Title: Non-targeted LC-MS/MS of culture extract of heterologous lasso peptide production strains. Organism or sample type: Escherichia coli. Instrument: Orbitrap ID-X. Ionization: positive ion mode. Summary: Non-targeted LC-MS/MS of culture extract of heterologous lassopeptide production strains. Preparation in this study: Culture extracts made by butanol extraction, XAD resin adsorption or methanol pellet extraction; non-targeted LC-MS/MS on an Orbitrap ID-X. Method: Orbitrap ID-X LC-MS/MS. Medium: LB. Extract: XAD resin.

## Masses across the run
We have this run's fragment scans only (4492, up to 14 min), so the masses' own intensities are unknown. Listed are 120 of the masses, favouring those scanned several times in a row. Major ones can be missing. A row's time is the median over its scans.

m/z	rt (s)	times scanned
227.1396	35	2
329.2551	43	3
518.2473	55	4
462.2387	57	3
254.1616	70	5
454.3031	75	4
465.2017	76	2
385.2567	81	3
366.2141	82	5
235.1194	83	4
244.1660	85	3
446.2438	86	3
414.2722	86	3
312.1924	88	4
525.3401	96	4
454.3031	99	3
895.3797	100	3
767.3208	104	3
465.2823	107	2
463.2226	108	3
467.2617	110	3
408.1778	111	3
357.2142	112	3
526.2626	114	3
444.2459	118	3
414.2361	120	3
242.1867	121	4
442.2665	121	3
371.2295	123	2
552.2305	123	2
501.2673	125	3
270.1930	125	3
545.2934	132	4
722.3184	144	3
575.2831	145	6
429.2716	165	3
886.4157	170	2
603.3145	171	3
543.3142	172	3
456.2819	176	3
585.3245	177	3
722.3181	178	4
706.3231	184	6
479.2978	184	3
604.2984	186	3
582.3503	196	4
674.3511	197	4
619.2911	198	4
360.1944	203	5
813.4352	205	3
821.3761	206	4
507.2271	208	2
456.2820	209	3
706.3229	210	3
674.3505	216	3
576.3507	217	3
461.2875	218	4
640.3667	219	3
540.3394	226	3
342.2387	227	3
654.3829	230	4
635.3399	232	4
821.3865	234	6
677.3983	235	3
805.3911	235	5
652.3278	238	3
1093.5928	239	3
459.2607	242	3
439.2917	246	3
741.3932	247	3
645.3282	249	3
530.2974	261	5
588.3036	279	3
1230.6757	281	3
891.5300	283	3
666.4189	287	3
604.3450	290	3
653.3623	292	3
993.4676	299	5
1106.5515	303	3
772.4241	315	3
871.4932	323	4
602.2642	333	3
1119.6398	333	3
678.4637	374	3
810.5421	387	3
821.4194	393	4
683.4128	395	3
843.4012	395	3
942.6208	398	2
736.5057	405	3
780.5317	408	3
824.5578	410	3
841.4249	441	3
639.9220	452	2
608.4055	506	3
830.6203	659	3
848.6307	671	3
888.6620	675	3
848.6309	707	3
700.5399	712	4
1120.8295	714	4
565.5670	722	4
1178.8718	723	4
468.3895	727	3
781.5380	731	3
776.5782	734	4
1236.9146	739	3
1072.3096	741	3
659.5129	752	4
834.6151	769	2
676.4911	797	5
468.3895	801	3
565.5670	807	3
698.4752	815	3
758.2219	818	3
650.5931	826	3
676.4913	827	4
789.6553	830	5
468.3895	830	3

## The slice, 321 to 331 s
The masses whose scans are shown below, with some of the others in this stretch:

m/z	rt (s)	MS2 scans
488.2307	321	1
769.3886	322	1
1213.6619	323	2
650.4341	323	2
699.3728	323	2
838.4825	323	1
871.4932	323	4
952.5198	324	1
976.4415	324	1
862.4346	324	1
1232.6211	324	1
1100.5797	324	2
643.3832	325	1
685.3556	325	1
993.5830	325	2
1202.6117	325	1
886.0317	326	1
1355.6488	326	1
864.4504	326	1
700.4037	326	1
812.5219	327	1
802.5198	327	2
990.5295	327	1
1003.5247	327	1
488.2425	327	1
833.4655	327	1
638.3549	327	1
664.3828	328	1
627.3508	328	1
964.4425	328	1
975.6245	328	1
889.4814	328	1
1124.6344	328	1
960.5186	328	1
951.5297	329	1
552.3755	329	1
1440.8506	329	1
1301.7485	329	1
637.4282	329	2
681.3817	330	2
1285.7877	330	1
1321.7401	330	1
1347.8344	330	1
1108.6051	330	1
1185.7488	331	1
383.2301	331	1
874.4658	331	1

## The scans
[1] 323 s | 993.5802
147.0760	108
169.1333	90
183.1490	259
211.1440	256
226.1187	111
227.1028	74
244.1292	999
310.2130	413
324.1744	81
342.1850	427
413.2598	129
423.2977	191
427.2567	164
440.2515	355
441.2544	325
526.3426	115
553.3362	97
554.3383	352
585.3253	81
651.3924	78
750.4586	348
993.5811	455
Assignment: Fragments with one fitting formula: 169.1333 C9H17N2O+, 147.0760 C5H11N2O3+.

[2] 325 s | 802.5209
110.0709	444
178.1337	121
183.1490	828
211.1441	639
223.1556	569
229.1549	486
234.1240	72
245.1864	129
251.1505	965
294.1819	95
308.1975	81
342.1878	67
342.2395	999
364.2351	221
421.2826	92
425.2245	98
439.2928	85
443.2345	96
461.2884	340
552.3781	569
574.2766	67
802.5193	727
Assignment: [M+H]+ of C40H67N9O8; a weak lead is CC(C)CC(N)C(=O)NC(Cc1cnc[nH]1)C(=O)NC(CC(C)C)C(=O)N1CCCC1C(=O)NC(CC(C)C)C(=O)N1CCCC1C(=O)NC(CC(C)C)C(=O)O or something close to it. This scan alone may not settle the call.
Peak formulas, by exact mass: 110.0709 C5H8N3+; 178.1337 C10H16N3+; 183.1490 C10H19N2O+; 211.1441 C11H19N2O2+; 223.1556 C11H19N4O+; 229.1549 C11H21N2O3+; 234.1240 C12H16N3O2+; 245.1864 C12H25N2O3+; 251.1505 C12H19N4O2+; 294.1819 C15H24N3O3+; 308.1975 C16H26N3O3+; 364.2351 C18H30N5O3+; 425.2245 C17H29N8O5+; 443.2345 C17H31N8O6+; 802.5193 precursor

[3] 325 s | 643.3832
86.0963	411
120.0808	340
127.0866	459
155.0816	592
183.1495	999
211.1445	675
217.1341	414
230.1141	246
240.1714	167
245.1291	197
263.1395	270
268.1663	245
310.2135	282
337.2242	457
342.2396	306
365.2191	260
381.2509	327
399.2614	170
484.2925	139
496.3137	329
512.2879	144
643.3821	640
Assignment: C33H51N6O7+; most likely C33H50N6O7 as [M+H]+. No structure assigned.
Peak formulas, by exact mass: 86.0963 C5H12N+; 120.0808 C8H10N+; 127.0866 C6H11N2O+; 155.0816 C7H11N2O2+; 183.1495 C10H19N2O+; 211.1445 C11H19N2O2+; 217.1341 C13H17N2O+; 230.1141 C9H16N3O4+; 240.1714 C12H22N3O2+; 245.1291 C14H17N2O2+; 263.1395 C14H19N2O3+; 268.1663 C13H22N3O3+; 310.2135 C16H28N3O3+; 337.2242 C17H29N4O3+; 342.2396 C17H32N3O4+; 365.2191 C18H29N4O4+; 484.2925 C26H38N5O4+; 496.3137 C24H42N5O6+; 512.2879 C27H38N5O5+; 643.3821 precursor
Ranked candidates for C33H50N6O7 [M+H]+: CCC(C)C(NC(=O)C1CCCN1C(=O)C(Cc1ccccc1)NC(=O)C1CCCN1C(=O)CN)C(=O)NC(CC(C)C)C(=O)O 14%; CCC(C)C(NC(=O)C(NC(=O)C1CCCN1C(=O)C(Cc1ccccc1)NC(=O)C1CCCN1C(=O)CN)C(C)CC)C(=O)O 9%; CC(C)CC(NC(=O)C(CC(C)C)NC(=O)C1CCCN1C(=O)C(Cc1ccccc1)NC(=O)C1CCCN1C(=O)CN)C(=O)O (in silico) 4%; something else 73%

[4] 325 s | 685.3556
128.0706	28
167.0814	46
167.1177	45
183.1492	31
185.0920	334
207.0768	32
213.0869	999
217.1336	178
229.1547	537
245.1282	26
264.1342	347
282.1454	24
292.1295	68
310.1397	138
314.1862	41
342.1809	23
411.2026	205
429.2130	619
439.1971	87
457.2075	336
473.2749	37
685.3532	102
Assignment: No confident match or formula.

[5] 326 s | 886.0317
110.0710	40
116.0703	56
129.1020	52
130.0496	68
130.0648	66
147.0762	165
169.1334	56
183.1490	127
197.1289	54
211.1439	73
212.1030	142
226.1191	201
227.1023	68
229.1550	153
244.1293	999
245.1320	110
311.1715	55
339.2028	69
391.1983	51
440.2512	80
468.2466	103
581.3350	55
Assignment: Fragments with one fitting formula: 169.1334 C9H17N2O+, 147.0762 C5H11N2O3+, 130.0648 C9H8N+, 130.0496 C5H8NO3+, 129.1020 C6H13N2O+, 116.0703 C5H10NO2+.

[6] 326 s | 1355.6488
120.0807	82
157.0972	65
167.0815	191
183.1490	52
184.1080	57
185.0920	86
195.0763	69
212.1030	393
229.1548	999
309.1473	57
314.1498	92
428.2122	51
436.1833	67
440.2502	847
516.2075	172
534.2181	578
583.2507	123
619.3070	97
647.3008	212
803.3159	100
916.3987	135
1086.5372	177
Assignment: Fragments with one fitting formula: 167.0815 C8H11N2O2+, 157.0972 C7H13N2O2+, 120.0807 C8H10N+.

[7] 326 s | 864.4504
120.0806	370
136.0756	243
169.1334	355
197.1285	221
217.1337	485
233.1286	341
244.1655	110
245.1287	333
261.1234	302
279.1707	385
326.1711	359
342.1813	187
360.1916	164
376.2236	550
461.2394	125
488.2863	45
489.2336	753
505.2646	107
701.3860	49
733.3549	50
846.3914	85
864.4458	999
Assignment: C44H62N7O11+; most likely C44H61N7O11 as [M+H]+. No structure assigned. Class: Carboxylic acids and derivatives.
Peak formulas, by exact mass: 120.0806 C8H10N+; 136.0756 C8H10NO+; 169.1334 C9H17N2O+; 197.1285 C10H17N2O2+; 217.1337 C13H17N2O+; 233.1286 C13H17N2O2+; 244.1655 C11H22N3O3+; 245.1287 C14H17N2O2+; 261.1234 C14H17N2O3+; 279.1707 C15H23N2O3+; 342.1813 C19H24N3O3+; 701.3860 C35H53N6O9+; 733.3549 C38H49N6O9+; 864.4458 precursor

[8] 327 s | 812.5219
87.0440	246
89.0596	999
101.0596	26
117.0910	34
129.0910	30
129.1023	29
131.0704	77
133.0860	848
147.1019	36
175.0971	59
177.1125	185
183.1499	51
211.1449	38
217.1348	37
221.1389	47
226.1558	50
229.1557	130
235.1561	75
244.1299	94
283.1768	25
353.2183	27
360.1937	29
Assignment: C36H78NO18+; most likely C36H74O18 as [M+NH4]+. No structure assigned. Class: Organooxygen compounds. This scan alone may not settle the call.
Peak formulas, by exact mass: 87.0440 C4H7O2+; 89.0596 C4H9O2+; 131.0704 C6H11O3+; 133.0860 C6H13O3+; 175.0971 C8H15O4+; 177.1125 C8H17O4+; 221.1389 C10H21O5+
Ranked candidates for C36H74O18 [M+NH4]+: CCC(COCCOCCOCCOCCOCCO)(COCCOCCOCCOCCOCCO)COCCOCCOCCOCCOCCO 29%; CCC(COCCOCCOCCOCCO)(COCCOCCOCCOCCO)COCCOCCOCCOCCOCCOCCOCCO (in silico) 4%; CCC(CO)(COCCOCCOCCOCCOCCOCCOCCO)COCCOCCOCCOCCOCCOCCOCCOCCO (in silico) 3%; something else 64%

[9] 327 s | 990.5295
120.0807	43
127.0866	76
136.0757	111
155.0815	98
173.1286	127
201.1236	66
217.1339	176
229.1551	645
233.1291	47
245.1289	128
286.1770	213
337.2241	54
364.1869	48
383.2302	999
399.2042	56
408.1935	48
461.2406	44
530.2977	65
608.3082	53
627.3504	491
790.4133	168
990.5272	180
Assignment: Ion formula probably C50H72N9O12+.
Peak formulas, by exact mass: 120.0807 C8H10N+; 127.0866 C6H11N2O+; 136.0757 C8H10NO+; 155.0815 C7H11N2O2+; 173.1286 C8H17N2O2+; 201.1236 C9H17N2O3+; 217.1339 C13H17N2O+; 229.1551 C11H21N2O3+; 233.1291 C13H17N2O2+; 245.1289 C14H17N2O2+; 337.2241 C17H29N4O3+; 990.5272 precursor

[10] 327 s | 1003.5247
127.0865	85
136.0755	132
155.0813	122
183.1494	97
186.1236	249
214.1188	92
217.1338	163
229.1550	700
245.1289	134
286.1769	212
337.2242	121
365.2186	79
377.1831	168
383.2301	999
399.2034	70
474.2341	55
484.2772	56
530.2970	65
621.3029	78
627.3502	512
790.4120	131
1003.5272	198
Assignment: Fragments with one fitting formula: 155.0813 C7H11N2O2+, 136.0755 C8H10NO+, 127.0865 C6H11N2O+.

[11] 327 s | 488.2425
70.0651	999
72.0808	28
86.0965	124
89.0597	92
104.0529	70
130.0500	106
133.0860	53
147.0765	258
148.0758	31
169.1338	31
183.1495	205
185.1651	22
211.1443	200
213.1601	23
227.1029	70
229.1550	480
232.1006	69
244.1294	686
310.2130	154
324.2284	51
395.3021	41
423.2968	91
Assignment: Ranked ion formulas (unconfirmed): C22H38N3O7S+, score 0.27. Fragments with one fitting formula: 147.0765 C5H11N2O3+, 133.0860 C6H13O3+, 130.0500 C5H8NO3+, 89.0597 C4H9O2+, 86.0965 C5H12N+, 70.0651 C4H8N+. Commonly read as 70.0651 (proline immonium), though other structures fit.

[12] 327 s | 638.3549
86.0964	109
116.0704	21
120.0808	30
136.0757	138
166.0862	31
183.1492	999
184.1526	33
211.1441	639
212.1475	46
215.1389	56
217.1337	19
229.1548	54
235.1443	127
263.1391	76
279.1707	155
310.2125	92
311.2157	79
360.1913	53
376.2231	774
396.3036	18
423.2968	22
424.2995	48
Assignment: C34H48N5O7+; most likely C34H47N5O7 as [M+H]+. No structure assigned.
Peak formulas, by exact mass: 86.0964 C5H12N+; 136.0757 C8H10NO+; 183.1492 C10H19N2O+; 211.1441 C11H19N2O2+; 215.1389 C10H19N2O3+; 229.1548 C11H21N2O3+; 235.1443 C13H19N2O2+; 263.1391 C14H19N2O3+; 279.1707 C15H23N2O3+; 310.2125 C16H28N3O3+; 360.1913 C19H26N3O4+; 376.2231 C20H30N3O4+; 424.2995 C31H38N+
Ranked candidates for C34H47N5O7 [M+H]+: CC(C)CC(NC(=O)C1CCCN1C(=O)C(NC(=O)C(N)Cc1ccc(O)cc1)C(C)C)C(=O)NC(Cc1ccccc1)C(=O)O (in silico) 8%; CCC(C)C(NC(=O)C1CCCN1C(=O)C(NC(=O)C(N)Cc1ccc(O)cc1)C(C)C)C(=O)NC(Cc1ccccc1)C(=O)O (in silico) 5%; something else 87%

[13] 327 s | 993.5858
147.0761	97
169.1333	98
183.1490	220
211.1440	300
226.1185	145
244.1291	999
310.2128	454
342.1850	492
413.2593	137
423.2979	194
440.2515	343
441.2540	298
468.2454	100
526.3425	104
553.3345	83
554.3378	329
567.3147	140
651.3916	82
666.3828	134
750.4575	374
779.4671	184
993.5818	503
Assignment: Fragments with one fitting formula: 169.1333 C9H17N2O+, 147.0761 C5H11N2O3+.

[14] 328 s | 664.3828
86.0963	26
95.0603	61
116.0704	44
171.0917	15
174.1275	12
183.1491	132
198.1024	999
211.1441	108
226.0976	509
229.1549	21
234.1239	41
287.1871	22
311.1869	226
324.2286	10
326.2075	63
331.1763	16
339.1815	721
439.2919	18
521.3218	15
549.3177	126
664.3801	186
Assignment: C35H50N7O6+; most likely C35H49N7O6 as [M+H]+. No structure assigned.
Peak formulas, by exact mass: 95.0603 C5H7N2+; 116.0704 C5H10NO2+; 183.1491 C10H19N2O+; 198.1024 C12H12N3+; 211.1441 C11H19N2O2+; 226.0976 C13H12N3O+; 234.1239 C12H16N3O2+; 311.1869 C18H23N4O+; 549.3177 C30H41N6O4+; 664.3801 precursor

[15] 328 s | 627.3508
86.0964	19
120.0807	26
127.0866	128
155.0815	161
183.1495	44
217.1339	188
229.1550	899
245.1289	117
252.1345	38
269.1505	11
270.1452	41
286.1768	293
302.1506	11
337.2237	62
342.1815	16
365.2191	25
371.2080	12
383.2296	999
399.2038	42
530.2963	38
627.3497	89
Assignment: [M+H]+ of C32H46N6O7; probably Isoleucine, L-prolyl-phenylalanyl-prolylglycyl-prolyl-, CCC(C)C(NC(=O)C1CCCN1C(=O)CNC(=O)C1CCCN1C(=O)C(Cc1ccccc1)NC(=O)C1CCCN1)C(=O)O or a near isomer. Class: Polypeptides.
Peak formulas, by exact mass: 127.0866 C6H11N2O+; 155.0815 C7H11N2O2+; 183.1495 C10H19N2O+; 217.1339 C13H17N2O+; 229.1550 C11H21N2O3+; 245.1289 C14H17N2O2+; 270.1452 C12H20N3O4+; 286.1768 C13H24N3O4+; 337.2237 C17H29N4O3+; 383.2296 C18H31N4O5+; 627.3497 precursor

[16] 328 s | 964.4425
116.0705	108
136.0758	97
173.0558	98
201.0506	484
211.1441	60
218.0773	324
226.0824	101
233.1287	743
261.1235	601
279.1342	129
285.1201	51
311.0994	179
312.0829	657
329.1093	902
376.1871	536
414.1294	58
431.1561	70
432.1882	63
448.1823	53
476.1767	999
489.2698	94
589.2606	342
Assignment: Fragments with one fitting formula: 173.0558 C6H9N2O4+, 136.0758 C8H10NO+, 116.0705 C5H10NO2+.

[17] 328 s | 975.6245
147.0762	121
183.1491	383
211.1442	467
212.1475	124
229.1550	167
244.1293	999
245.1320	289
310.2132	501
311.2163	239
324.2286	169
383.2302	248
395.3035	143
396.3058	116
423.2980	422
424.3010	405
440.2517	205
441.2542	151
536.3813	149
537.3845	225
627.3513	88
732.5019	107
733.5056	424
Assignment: Fragments with one fitting formula: 147.0762 C5H11N2O3+.

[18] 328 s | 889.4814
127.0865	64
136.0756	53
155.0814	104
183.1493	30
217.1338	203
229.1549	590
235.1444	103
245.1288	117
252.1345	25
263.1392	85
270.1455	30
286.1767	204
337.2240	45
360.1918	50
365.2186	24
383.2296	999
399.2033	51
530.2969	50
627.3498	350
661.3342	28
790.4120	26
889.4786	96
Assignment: [M+H]+ of C46H64N8O10; a weak lead is CCC(C)C(NC(=O)C1CCCN1C(=O)CNC(=O)C1CCCN1C(=O)C(Cc1ccccc1)NC(=O)C1CCCN1C(=O)C(Cc1ccc(O)cc1)NC(=O)C(N)C(C)C)C(=O)O or something close to it. Class: Carboxylic acids and derivatives.
Peak formulas, by exact mass: 127.0865 C6H11N2O+; 136.0756 C8H10NO+; 155.0814 C7H11N2O2+; 217.1338 C13H17N2O+; 229.1549 C11H21N2O3+; 235.1444 C13H19N2O2+; 245.1288 C14H17N2O2+; 263.1392 C14H19N2O3+; 337.2240 C17H29N4O3+; 627.3498 C32H47N6O7+; 889.4786 precursor
Ranked candidates for C46H64N8O10 [M+H]+: CCC(C)C(NC(=O)C1CCCN1C(=O)CNC(=O)C1CCCN1C(=O)C(Cc1ccccc1)NC(=O)C1CCCN1C(=O)C(Cc1ccc(O)cc1)NC(=O)C(N)C(C)C)C(=O)O 37%; CCC(C)C(NC(=O)C1CCCN1C(=O)CNC(=O)C1CCCN1C(=O)C(Cc1ccccc1)NC(=O)C1CCCN1C(=O)C(NC(=O)C(N)Cc1ccc(O)cc1)C(C)C)C(=O)O (in silico) 3%; something else 60%

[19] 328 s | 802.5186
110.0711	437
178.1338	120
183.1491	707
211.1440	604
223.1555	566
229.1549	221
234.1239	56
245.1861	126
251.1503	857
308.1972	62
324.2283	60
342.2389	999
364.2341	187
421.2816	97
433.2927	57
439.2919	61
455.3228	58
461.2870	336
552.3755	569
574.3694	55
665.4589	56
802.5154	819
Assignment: [M+H]+ of C40H67N9O8; a weak lead is CC(C)CC(N)C(=O)NC(Cc1cnc[nH]1)C(=O)NC(CC(C)C)C(=O)N1CCCC1C(=O)NC(CC(C)C)C(=O)N1CCCC1C(=O)NC(CC(C)C)C(=O)O or something close to it. This scan alone may not settle the call.
Peak formulas, by exact mass: 110.0711 C5H8N3+; 178.1338 C10H16N3+; 183.1491 C10H19N2O+; 211.1440 C11H19N2O2+; 223.1555 C11H19N4O+; 229.1549 C11H21N2O3+; 234.1239 C12H16N3O2+; 245.1861 C12H25N2O3+; 251.1503 C12H19N4O2+; 308.1972 C16H26N3O3+; 324.2283 C17H30N3O3+; 433.2927 C22H37N6O3+; 665.4589 C34H61N6O7+; 802.5154 precursor

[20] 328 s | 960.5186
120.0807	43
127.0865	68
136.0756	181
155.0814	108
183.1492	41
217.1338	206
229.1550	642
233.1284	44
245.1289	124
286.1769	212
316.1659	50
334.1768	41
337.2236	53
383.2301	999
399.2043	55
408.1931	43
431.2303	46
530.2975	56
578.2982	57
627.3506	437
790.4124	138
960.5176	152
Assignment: C49H70N9O11+; most likely C49H69N9O11 as [M+H]+. No structure assigned. This scan alone may not settle the call.
Peak formulas, by exact mass: 120.0807 C8H10N+; 127.0865 C6H11N2O+; 136.0756 C8H10NO+; 155.0814 C7H11N2O2+; 183.1492 C10H19N2O+; 217.1338 C13H17N2O+; 229.1550 C11H21N2O3+; 233.1284 C13H17N2O2+; 245.1289 C14H17N2O2+; 316.1659 C17H22N3O3+; 337.2236 C17H29N4O3+; 960.5176 precursor

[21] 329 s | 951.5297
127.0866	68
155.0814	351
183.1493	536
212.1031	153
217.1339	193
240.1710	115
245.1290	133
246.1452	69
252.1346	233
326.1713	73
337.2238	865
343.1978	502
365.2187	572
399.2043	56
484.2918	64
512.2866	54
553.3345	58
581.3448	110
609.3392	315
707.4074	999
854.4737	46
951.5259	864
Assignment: Fragments with one fitting formula: 155.0814 C7H11N2O2+, 127.0866 C6H11N2O+.

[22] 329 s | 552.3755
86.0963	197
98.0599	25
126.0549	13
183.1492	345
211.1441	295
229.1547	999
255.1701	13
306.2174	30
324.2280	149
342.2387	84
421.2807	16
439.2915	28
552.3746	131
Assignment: C28H50N5O6+; most likely C28H49N5O6 as [M+H]+. No structure assigned. Class: Carboxylic acids and derivatives.
Peak formulas, by exact mass: 86.0963 C5H12N+; 183.1492 C10H19N2O+; 211.1441 C11H19N2O2+; 229.1547 C11H21N2O3+; 324.2280 C17H30N3O3+; 342.2387 C17H32N3O4+; 552.3746 precursor
Ranked candidates for C28H49N5O6 [M+H]+: CC(C)CC(N)C(=O)N1CCCC1C(=O)NC(CC(C)C)C(=O)N1CCCC1C(=O)NC(CC(C)C)C(=O)O 33%; CCC(C)C(N)C(=O)N1CCCC1C(=O)NC(C(=O)N1CCCC1C(=O)NC(C(=O)O)C(C)CC)C(C)CC (in silico) 10%; something else 57%

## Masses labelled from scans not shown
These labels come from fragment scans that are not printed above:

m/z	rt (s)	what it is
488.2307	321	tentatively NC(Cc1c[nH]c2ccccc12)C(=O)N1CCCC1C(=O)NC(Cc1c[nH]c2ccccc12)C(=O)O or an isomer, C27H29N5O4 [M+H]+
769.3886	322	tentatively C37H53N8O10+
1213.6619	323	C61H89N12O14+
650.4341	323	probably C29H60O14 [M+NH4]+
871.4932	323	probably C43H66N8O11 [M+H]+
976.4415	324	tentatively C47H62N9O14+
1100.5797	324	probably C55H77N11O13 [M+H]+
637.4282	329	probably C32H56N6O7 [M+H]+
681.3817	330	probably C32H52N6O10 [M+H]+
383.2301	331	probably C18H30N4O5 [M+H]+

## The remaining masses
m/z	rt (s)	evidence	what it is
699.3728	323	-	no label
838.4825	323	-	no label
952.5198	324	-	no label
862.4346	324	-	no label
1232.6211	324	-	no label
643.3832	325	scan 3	probably C33H50N6O7 [M+H]+
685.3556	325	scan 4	no label
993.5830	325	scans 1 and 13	no label
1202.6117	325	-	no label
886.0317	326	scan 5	no label
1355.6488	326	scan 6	no label
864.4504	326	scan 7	probably C44H61N7O11 [M+H]+
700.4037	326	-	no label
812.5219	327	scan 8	probably C36H74O18 [M+NH4]+
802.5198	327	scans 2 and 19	tentatively CC(C)CC(N)C(=O)NC(Cc1cnc[nH]1)C(=O)NC(CC(C)C)C(=O)N1CCCC1C(=O)NC(CC(C)C)C(=O)N1CCCC1C(=O)NC(CC(C)C)C(=O)O or an isomer, C40H67N9O8 [M+H]+
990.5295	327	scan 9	tentatively C50H72N9O12+
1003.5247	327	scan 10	no label
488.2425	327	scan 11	no label
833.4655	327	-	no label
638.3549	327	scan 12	probably C34H47N5O7 [M+H]+
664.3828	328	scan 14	probably C35H49N7O6 [M+H]+
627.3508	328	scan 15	likely Isoleucine, L-prolyl-phenylalanyl-prolylglycyl-prolyl- or an isomer, C32H46N6O7 [M+H]+
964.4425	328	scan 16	no label
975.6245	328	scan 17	no label
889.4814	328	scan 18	tentatively CCC(C)C(NC(=O)C1CCCN1C(=O)CNC(=O)C1CCCN1C(=O)C(Cc1ccccc1)NC(=O)C1CCCN1C(=O)C(Cc1ccc(O)cc1)NC(=O)C(N)C(C)C)C(=O)O or an isomer, C46H64N8O10 [M+H]+
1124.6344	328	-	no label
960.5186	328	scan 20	probably C49H69N9O11 [M+H]+
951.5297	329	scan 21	no label
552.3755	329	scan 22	probably C28H49N5O6 [M+H]+
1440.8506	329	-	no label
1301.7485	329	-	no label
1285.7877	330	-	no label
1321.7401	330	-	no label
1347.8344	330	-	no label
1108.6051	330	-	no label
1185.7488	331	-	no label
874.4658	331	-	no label